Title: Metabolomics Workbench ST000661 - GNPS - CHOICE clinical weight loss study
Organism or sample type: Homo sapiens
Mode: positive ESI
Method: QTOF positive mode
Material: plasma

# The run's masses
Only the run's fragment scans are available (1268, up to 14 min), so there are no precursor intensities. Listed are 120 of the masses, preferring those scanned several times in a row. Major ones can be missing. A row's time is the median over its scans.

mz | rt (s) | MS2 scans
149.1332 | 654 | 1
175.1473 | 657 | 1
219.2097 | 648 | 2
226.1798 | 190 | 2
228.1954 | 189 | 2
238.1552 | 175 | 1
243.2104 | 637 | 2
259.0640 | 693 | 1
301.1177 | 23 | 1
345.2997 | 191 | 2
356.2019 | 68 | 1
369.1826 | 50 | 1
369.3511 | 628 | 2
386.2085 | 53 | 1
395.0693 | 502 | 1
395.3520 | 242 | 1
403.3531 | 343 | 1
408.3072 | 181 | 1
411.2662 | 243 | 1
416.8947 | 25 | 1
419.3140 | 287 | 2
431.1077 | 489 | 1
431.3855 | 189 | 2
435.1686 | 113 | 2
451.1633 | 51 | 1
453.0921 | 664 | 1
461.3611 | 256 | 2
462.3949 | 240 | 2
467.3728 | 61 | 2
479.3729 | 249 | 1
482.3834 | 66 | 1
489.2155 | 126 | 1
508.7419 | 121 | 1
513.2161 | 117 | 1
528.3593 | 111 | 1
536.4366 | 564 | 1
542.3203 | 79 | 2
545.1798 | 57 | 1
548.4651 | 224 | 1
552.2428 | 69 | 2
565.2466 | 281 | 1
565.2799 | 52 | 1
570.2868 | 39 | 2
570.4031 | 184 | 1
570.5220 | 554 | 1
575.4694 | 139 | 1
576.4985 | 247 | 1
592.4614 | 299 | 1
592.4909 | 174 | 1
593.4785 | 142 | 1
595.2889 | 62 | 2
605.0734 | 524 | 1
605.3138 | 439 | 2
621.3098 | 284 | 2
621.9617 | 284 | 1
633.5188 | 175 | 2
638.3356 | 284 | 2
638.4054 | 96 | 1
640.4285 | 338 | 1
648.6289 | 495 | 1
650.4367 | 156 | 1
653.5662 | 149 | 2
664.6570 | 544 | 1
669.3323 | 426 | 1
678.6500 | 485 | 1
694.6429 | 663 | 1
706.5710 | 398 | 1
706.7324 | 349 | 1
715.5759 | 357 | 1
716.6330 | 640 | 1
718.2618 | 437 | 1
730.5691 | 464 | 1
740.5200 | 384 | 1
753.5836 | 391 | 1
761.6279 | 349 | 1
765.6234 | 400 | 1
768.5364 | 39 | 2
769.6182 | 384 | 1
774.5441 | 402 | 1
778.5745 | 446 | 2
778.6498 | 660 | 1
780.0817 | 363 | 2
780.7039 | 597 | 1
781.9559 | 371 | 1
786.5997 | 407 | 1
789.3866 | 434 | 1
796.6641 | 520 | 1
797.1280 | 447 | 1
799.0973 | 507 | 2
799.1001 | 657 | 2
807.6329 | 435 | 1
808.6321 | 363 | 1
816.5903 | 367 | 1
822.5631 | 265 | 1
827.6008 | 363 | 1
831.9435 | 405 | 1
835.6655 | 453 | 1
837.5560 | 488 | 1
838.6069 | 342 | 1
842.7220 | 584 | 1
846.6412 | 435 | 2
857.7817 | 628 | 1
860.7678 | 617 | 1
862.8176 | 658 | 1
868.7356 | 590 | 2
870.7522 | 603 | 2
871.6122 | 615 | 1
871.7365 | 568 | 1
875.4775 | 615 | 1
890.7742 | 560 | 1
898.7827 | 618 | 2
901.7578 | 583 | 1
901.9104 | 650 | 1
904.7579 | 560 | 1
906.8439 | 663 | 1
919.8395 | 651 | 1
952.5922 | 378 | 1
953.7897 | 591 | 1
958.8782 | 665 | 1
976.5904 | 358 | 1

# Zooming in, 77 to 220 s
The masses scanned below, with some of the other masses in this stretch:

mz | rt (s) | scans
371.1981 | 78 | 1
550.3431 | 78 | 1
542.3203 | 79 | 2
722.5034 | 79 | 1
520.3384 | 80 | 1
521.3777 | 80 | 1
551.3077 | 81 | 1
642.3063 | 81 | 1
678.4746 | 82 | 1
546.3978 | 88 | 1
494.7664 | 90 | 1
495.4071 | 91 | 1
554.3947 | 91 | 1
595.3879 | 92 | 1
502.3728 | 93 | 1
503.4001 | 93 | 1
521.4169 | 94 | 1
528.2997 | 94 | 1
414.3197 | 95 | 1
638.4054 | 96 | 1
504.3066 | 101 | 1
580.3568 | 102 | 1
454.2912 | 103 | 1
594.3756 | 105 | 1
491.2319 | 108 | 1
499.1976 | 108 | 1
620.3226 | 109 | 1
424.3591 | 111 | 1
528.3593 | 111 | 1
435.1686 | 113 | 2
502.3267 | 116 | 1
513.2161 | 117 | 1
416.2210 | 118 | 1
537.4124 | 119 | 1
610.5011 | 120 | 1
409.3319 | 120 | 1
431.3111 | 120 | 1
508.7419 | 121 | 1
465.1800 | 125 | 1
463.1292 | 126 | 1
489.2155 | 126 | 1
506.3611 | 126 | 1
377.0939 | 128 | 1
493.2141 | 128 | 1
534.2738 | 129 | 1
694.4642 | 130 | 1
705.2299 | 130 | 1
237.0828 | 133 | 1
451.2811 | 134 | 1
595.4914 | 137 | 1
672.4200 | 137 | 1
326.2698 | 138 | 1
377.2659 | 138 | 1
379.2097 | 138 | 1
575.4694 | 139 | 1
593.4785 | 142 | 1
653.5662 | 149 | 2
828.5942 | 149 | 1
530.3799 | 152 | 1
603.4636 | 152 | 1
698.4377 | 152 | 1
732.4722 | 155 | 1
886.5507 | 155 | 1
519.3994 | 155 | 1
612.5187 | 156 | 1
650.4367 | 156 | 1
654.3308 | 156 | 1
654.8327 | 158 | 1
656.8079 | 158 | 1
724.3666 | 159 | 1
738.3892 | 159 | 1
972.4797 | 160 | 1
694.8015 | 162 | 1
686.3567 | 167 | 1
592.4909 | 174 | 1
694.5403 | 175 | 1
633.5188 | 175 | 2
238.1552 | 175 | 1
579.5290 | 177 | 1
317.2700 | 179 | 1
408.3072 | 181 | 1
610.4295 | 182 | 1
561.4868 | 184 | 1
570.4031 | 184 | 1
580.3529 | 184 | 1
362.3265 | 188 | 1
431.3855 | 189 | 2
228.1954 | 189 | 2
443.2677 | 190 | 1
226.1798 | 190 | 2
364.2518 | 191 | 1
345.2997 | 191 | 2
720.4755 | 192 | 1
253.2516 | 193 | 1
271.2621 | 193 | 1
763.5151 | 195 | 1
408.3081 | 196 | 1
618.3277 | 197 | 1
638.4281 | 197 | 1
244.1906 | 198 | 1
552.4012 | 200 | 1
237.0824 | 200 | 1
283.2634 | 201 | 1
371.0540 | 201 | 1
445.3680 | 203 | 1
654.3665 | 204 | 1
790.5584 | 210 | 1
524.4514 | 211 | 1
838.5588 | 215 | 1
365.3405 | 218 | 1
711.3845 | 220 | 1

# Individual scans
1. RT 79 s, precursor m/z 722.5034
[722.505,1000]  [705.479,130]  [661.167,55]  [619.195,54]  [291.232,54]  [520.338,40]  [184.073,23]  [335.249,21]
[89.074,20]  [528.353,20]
Neutral losses: NH3 to 705.479.

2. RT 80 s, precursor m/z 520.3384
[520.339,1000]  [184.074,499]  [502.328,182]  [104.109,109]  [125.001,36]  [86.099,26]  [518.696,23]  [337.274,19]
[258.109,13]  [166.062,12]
Composition C26H51NO7P+; not identified further. (p = 1.00).
Peak assignments: m/z 520.339 C26H51NO7P+ precursor; m/z 502.328 C26H49NO6P+ (loss of H2O); m/z 184.074 C5H15NO4P+; m/z 125.001 C2H6O4P+

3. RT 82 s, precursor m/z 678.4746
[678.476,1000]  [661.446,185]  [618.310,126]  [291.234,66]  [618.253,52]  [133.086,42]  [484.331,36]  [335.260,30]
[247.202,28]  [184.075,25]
Ion formula probably C35H68NO11+. This scan alone may not settle the call.

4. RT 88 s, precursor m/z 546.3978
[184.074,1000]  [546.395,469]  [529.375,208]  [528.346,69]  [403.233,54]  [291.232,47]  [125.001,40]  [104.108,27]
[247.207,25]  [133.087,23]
Neutral losses: NH3 to 529.375.

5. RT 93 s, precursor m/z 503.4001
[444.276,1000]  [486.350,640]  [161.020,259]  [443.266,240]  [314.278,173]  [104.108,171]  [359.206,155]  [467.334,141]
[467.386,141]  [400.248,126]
By mass alone: 104.108 C5H14NO+. Often a marker: 104.108 (choline); isomers are possible.

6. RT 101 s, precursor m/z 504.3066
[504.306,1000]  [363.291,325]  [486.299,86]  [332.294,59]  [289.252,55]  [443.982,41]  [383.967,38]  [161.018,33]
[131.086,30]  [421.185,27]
[M+H]+ of LPE 20:3, C25H46NO7P (rule-based lipid annotation).
Peak assignments: m/z 504.306 C25H47NO7P+ precursor; m/z 486.299 C25H45NO6P+ (loss of H2O); m/z 363.291 C23H39O3+; m/z 332.294 C22H38NO+; m/z 289.252 C20H33O+; m/z 131.086 C10H11+

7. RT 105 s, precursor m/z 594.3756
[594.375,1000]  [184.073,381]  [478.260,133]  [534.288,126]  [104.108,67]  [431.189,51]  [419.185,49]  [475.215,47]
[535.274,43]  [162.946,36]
Tentatively the lipid PC 21:1;O (C29H56NO9P, [M+H]+). (p = 0.53).
Peak assignments: m/z 594.375 C29H57NO9P+ precursor; m/z 478.260 C22H41NO8P+; m/z 184.073 C5H15NO4P+; m/z 104.108 C5H14NO+

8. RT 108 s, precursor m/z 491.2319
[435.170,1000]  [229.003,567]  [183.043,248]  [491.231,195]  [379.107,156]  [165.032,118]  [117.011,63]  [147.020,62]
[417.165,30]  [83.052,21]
Ion formula probably C23H41O7P2+. (p = 0.59). Likely class: Benzene and substituted derivatives.
Peak assignments: m/z 491.231 C23H41O7P2+ precursor; m/z 435.170 C19H33O7P2+ (loss of C4H8); m/z 379.107 C15H25O7P2+; m/z 229.003 C5H11O6P2+; m/z 165.032 C5H10O4P+; m/z 147.020 C5H8O3P+

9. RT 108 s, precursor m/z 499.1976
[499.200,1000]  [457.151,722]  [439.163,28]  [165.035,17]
Ion formula probably C22H38NaO7P2+. This ion alone may not settle the call. (p = 0.73).
Peak assignments: m/z 499.200 C22H38NaO7P2+ precursor; m/z 457.151 C19H32NaO7P2+ (loss of C3H6)

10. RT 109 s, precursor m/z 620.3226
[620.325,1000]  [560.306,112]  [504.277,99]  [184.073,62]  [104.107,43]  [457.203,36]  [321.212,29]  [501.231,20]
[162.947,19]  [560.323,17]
Neutral losses: C2H4O2 to 560.306. By mass alone: 104.107 C5H14NO+. Often a marker: 104.107 (choline); isomers are possible.

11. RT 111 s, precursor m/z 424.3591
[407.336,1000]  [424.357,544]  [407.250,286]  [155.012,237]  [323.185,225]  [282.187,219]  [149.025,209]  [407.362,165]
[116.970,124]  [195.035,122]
Neutral losses: NH3 to 407.336. Tentative formulas, best first: C26H50NOS+ 0.10.

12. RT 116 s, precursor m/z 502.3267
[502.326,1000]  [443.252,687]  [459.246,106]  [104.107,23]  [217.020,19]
Likely the lipid LPC O-16:1 (C24H50NO6P, [M+Na]+). (p = 0.83).
Peak assignments: m/z 502.326 C24H50NNaO6P+ precursor; m/z 443.252 C21H41NaO6P+ (loss of C3H9N)

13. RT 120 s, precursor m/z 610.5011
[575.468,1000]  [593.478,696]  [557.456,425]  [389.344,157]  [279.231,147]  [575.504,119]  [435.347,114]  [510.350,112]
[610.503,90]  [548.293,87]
Likely formula C36H64O6 ([M+NH4]+, ion C36H68NO6+). (p = 0.86).
Peak assignments: m/z 610.503 C36H68NO6+ precursor; m/z 593.478 C36H65O6+ (loss of NH3); m/z 575.468 C36H63O5+ (loss of H2O + NH3); m/z 557.456 C36H61O4+ (loss of 2 H2O + NH3); m/z 435.347 C27H47O4+; m/z 389.344 C26H45O2+; m/z 279.231 C18H31O2+

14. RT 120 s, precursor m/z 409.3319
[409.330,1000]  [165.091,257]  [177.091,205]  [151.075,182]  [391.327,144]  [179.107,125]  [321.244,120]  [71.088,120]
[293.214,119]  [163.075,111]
Ion formula probably C25H45O4+. This scan alone may not settle the call. (p = 0.73).
Peak assignments: m/z 409.330 C25H45O4+ precursor; m/z 321.244 C20H33O3+ (loss of C5H12O); m/z 179.107 C11H15O2+; m/z 177.091 C11H13O2+; m/z 165.091 C10H13O2+; m/z 163.075 C10H11O2+; m/z 151.075 C9H11O2+

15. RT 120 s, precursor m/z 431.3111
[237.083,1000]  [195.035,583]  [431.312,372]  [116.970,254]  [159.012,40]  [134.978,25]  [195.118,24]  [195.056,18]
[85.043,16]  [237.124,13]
Ion formula probably C25H44NaO4+. This ion alone may not settle the call. Much of the strong signal is not assigned to this ion.

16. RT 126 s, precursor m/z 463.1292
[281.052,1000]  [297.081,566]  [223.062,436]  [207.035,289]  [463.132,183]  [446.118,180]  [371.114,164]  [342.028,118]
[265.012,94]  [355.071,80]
Likely siloxane background ion. (p = 0.95)

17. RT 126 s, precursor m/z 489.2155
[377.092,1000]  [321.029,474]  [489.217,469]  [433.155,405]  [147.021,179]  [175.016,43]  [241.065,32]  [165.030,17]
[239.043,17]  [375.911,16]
Ion formula probably C23H39O7P2+. This ion alone may not settle the call. (p = 0.74).
Peak assignments: m/z 489.217 C23H39O7P2+ precursor; m/z 433.155 C19H31O7P2+ (loss of C4H8); m/z 377.092 C15H23O7P2+; m/z 321.029 C11H15O7P2+; m/z 175.016 C6H8O4P+; m/z 147.021 C5H8O3P+

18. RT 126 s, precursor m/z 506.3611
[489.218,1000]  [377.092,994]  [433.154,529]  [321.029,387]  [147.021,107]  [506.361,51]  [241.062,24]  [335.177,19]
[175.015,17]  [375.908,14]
Ion formula probably C26H53NO6P+. Much of the strong signal is not assigned to this ion.

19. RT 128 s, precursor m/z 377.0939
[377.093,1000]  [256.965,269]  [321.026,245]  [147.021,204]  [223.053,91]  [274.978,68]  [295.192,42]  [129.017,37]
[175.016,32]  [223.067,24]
Likely iron adduct ion: FeC17H23NO5+. (p = 0.82)

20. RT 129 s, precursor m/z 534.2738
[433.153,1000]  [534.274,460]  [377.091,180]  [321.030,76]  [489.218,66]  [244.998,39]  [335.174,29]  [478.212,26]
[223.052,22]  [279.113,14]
Tentative formulas, best first: C25H46NO7P2+ 0.35.

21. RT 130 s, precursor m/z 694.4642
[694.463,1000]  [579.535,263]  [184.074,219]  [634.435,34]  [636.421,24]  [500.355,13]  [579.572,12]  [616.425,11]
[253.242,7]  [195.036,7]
Ion formula probably C35H69NO10P+.

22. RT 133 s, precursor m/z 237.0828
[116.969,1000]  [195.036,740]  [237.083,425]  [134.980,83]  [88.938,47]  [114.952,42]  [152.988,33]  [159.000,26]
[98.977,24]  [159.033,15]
Likely inorganic or metal-containing ion. (p = 0.93)

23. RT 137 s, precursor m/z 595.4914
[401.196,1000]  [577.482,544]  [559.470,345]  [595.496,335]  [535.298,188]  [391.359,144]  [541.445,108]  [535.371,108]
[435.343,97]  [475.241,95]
Ion formula probably C36H67O6+. This scan alone may not settle the call.

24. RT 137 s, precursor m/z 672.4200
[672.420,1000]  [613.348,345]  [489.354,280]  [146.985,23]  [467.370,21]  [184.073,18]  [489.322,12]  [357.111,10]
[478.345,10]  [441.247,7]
Ion formula probably C33H64NNaO9P+. (p = 0.65).
Peak assignments: m/z 672.420 C33H64NNaO9P+ precursor; m/z 613.348 C30H55NaO9P+ (loss of C3H9N); m/z 489.354 C28H50NaO5+; m/z 467.370 C26H52NaO5+; m/z 146.985 C4H4O4P+

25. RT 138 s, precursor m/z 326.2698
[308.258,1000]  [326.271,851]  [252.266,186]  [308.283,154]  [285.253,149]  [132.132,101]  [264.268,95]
Ion formula probably C19H36NO3+. This scan alone may not settle the call. (p = 0.86).
Peak assignments: m/z 326.271 C19H36NO3+ precursor; m/z 308.258 C19H34NO2+ (loss of H2O); m/z 264.268 C18H34N+ (loss of CH2O3)

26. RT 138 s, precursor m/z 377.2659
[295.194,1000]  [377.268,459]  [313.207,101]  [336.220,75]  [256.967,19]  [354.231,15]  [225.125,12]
Composition C21H38NaO4+; not identified further. This ion alone may not settle the call. Much of the strong signal is not assigned to this ion.

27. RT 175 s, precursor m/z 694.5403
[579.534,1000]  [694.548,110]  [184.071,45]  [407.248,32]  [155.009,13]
Likely inorganic or metal-containing ion. (p = 0.65)

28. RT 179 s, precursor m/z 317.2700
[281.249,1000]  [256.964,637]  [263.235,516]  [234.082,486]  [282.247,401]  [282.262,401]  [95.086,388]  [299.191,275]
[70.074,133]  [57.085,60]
Neutral losses: 2 H2O to 281.249. By mass alone: 95.086 C7H11+.

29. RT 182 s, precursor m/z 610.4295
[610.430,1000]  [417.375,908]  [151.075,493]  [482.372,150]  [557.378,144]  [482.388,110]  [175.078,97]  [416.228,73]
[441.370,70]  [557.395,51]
Likely formula C34H56O8 ([M+NH4]+, ion C34H60NO8+). (p = 0.97).
Ranked candidates for C34H56O8 [M+NH4]+: Cc1c(OC2OC(C(=O)O)C(O)C(O)C2O)cc2c(c1C)OC(C)(CCCC(C)CCCC(C)CCCC(C)C)CC2 (in silico) 19%; none of these 81%
Peak assignments: m/z 610.430 C34H60NO8+ precursor; m/z 417.375 C28H49O2+; m/z 416.228 C20H34NO8+; m/z 151.075 C9H11O2+

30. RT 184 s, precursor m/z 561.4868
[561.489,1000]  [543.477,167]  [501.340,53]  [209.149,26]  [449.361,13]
Composition C36H65O4+; not identified further. (p = 0.94).
Peak assignments: m/z 561.489 C36H65O4+ precursor; m/z 543.477 C36H63O3+ (loss of H2O); m/z 449.361 C28H49O4+

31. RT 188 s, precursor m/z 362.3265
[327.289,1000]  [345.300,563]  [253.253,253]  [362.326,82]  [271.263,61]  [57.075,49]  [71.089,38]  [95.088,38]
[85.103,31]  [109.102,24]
Likely the lipid MG 17:0 (C20H40O4, [M+NH4]+). (p = 0.83).
Peak assignments: m/z 362.326 C20H44NO4+ precursor; m/z 345.300 C20H41O4+ (loss of NH3); m/z 327.289 C20H39O3+ (loss of H2O + NH3); m/z 271.263 C17H35O2+ (loss of C3H9NO2); m/z 253.253 C17H33O+

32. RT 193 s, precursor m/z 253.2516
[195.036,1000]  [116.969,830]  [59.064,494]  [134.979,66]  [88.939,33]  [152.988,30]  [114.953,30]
Ion formula probably C17H33O+. This ion alone may not settle the call. Much of the strong signal is not assigned to this ion.

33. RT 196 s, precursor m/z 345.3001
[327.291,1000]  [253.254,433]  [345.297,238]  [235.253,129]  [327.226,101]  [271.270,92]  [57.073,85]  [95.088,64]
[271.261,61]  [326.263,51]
Comes out with scan 31, and the two masses fit one molecule, C20H40O4, as [M+NH4]+ there and [M+H]+ here. Tentatively the lipid MG 17:0 (C20H40O4, [M+H]+). This scan alone may not settle the call. (p = 0.60).
Peak assignments: m/z 345.297 C20H41O4+ precursor; m/z 327.291 C20H39O3+ (loss of H2O); m/z 253.254 C17H33O+ (loss of C3H8O3)

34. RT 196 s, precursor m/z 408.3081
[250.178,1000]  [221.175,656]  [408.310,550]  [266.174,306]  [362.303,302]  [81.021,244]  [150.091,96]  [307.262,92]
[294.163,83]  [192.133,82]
Ion formula probably C24H42NO4+. This scan alone may not settle the call.

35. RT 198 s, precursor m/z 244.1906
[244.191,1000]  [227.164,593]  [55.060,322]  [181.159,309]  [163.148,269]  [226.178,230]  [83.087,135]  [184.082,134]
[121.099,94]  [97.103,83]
Composition C13H26NO3+; not identified further. This ion alone may not settle the call. (p = 0.96).
Peak assignments: m/z 244.191 C13H26NO3+ precursor; m/z 227.164 C13H23O3+ (loss of NH3); m/z 181.159 C12H21O+ (loss of CH5NO2); m/z 163.148 C12H19+

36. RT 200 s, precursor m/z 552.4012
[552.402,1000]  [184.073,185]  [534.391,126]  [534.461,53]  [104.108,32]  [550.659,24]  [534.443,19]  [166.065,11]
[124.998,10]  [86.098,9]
lysophosphatidylcholine; LPC 20:0; C28H58NO7P; [M+H]+.
Peak assignments: m/z 552.402 C28H59NO7P+ precursor; m/z 534.391 C28H57NO6P+ (loss of H2O); m/z 184.073 C5H15NO4P+; m/z 166.065 C12H8N+; m/z 104.108 C5H14NO+

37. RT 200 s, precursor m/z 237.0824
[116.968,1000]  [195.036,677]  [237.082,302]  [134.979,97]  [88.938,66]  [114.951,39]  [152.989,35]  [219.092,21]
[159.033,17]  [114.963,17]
Likely inorganic or metal-containing ion. (p = 0.93)

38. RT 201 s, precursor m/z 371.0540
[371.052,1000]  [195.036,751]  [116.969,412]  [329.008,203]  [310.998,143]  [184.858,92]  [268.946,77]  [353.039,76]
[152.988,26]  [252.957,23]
Likely metal adduct ion. (p = 0.78)

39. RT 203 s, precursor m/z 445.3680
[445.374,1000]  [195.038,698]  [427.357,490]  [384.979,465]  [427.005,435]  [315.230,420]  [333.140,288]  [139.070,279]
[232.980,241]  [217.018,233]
Composition C29H49O3+; not identified further. This scan alone may not settle the call.

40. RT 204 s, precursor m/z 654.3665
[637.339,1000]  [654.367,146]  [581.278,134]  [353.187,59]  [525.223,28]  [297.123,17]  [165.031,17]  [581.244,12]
Tentative formulas, best first: C28H57NNaO14+ 0.17.

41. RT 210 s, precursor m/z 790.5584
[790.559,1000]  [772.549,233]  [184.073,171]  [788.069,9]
Likely formula C42H80NO10P ([M+H]+, ion C42H81NO10P+). (p = 0.75).
Peak assignments: m/z 790.559 C42H81NO10P+ precursor; m/z 772.549 C42H79NO9P+ (loss of H2O); m/z 184.073 C5H15NO4P+

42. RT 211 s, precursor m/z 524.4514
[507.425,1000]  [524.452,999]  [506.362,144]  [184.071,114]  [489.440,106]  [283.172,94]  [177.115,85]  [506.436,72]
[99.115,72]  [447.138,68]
Tentatively CCCCCCCCCCCCCCCCOCCOCCOCCOCCOCCOCCO or a related isomer (C28H58O7, [M+NH4]+). This scan alone may not settle the call. (p = 0.64).
Peak assignments: m/z 524.452 C28H62NO7+ precursor; m/z 507.425 C28H59O7+ (loss of NH3)

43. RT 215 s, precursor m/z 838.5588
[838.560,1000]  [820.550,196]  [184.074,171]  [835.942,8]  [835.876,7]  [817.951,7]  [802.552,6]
Ion formula probably C46H81NO10P+. (p = 0.51).
Peak assignments: m/z 838.560 C46H81NO10P+ precursor; m/z 820.550 C46H79NO9P+ (loss of H2O); m/z 184.074 C5H15NO4P+

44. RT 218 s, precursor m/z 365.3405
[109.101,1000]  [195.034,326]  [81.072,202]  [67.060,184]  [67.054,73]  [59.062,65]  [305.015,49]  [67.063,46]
Ion formula probably C24H45O2+. This ion alone may not settle the call. (p = 0.89).
Peak assignments: m/z 109.101 C8H13+; m/z 67.054 C5H7+

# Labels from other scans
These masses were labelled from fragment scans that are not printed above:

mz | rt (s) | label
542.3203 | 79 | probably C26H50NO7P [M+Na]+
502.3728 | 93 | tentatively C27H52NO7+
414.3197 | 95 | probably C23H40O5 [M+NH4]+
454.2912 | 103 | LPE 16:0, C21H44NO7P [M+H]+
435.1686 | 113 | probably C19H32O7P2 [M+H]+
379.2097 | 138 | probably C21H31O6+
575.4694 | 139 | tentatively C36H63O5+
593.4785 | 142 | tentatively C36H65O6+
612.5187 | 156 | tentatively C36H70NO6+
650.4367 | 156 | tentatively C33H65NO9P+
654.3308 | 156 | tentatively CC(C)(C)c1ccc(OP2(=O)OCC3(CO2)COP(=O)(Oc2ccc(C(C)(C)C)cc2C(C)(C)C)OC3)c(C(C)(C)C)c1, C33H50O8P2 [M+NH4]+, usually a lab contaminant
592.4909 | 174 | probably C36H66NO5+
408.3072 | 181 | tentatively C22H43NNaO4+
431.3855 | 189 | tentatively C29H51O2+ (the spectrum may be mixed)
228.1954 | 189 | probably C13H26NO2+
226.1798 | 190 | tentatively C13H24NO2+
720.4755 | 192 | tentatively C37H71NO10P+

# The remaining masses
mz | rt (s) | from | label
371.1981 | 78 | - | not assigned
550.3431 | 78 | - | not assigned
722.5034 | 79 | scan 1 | not assigned
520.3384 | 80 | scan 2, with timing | probably [M+H]+ of the molecule that gives 542.3203 (C26H50NO7P)
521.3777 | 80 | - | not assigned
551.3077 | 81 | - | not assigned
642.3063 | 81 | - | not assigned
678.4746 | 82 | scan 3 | tentatively C35H68NO11+
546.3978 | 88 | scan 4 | not assigned
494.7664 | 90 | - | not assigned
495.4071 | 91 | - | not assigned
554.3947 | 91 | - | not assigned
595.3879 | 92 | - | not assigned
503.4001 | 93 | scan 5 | not assigned
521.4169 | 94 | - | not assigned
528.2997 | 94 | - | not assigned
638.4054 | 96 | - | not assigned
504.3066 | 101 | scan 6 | LPE 20:3, C25H46NO7P [M+H]+
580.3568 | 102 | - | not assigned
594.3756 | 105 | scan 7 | tentatively PC 21:1;O, C29H56NO9P [M+H]+
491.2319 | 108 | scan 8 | tentatively C23H41O7P2+
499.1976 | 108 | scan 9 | tentatively C22H38NaO7P2+
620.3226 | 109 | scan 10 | not assigned
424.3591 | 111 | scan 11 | not assigned
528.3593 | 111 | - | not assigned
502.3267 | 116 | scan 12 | likely LPC O-16:1, C24H50NO6P [M+Na]+
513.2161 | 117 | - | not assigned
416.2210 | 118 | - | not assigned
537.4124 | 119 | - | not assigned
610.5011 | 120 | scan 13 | probably C36H64O6 [M+NH4]+
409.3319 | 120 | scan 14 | tentatively C25H45O4+
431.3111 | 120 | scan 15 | tentatively C25H44NaO4+ (the spectrum may be mixed)
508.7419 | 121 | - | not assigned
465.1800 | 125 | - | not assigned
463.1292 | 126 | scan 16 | probably a siloxane background ion
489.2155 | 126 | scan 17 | tentatively C23H39O7P2+
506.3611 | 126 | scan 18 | tentatively C26H53NO6P+ (the spectrum may be mixed)
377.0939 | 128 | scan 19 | probably an iron adduct ion
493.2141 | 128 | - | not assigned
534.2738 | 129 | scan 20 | not assigned
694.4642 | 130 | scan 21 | tentatively C35H69NO10P+
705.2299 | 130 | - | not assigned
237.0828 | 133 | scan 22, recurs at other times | probably an inorganic or metal-containing ion (perhaps background, or a peak's tail)
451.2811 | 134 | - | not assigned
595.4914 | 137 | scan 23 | tentatively C36H67O6+
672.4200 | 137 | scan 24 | tentatively C33H64NNaO9P+
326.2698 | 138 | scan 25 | tentatively C19H36NO3+
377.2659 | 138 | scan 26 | probably C21H38NaO4+ (the spectrum may be mixed)
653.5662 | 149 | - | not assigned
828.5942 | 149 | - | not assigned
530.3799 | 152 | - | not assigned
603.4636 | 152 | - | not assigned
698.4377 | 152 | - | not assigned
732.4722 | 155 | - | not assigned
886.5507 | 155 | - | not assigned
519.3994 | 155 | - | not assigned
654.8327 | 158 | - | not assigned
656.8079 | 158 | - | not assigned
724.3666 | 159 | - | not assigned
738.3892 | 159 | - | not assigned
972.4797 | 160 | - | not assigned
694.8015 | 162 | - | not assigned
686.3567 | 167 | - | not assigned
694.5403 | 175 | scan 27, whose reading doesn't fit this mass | not assigned
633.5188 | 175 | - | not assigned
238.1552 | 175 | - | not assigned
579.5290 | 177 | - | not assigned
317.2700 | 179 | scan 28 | not assigned
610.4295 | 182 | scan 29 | probably C34H56O8 [M+NH4]+
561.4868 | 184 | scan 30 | C36H65O4+
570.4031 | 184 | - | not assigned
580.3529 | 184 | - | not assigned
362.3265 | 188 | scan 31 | likely MG 17:0, C20H40O4 [M+NH4]+
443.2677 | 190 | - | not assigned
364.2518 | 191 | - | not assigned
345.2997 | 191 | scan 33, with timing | probably [M+H]+ of the molecule that gives 362.3265 (likely MG 17:0)
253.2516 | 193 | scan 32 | tentatively C17H33O+ (the spectrum may be mixed)
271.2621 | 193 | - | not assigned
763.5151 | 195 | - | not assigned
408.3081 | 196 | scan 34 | tentatively C24H42NO4+
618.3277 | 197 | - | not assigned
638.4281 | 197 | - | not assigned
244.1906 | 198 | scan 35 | probably C13H26NO3+
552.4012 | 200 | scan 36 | LPC 20:0, C28H58NO7P [M+H]+
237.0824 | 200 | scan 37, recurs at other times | probably an inorganic or metal-containing ion (perhaps background, or a peak's tail)
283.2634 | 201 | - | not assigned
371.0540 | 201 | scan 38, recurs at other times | probably a metal adduct ion (perhaps background, or a peak's tail)
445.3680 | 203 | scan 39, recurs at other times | probably C29H49O3+ (perhaps background, or a peak's tail)
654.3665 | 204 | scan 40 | not assigned
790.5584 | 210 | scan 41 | probably C42H80NO10P [M+H]+
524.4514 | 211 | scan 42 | tentatively CCCCCCCCCCCCCCCCOCCOCCOCCOCCOCCOCCO or an isomer, C28H58O7 [M+NH4]+, usually a lab contaminant
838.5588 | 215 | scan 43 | tentatively C46H81NO10P+
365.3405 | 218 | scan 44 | tentatively C24H45O2+
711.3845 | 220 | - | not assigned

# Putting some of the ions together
- At 79 s, 2 masses probably come from one molecule, C26H50NO7P: 542.3203 [M+Na]+ and 520.3384 [M+H]+.
- At 188 s, 2 masses probably come from one molecule, likely MG 17:0 (C20H40O4): 362.3265 [M+NH4]+ and 345.2997 [M+H]+.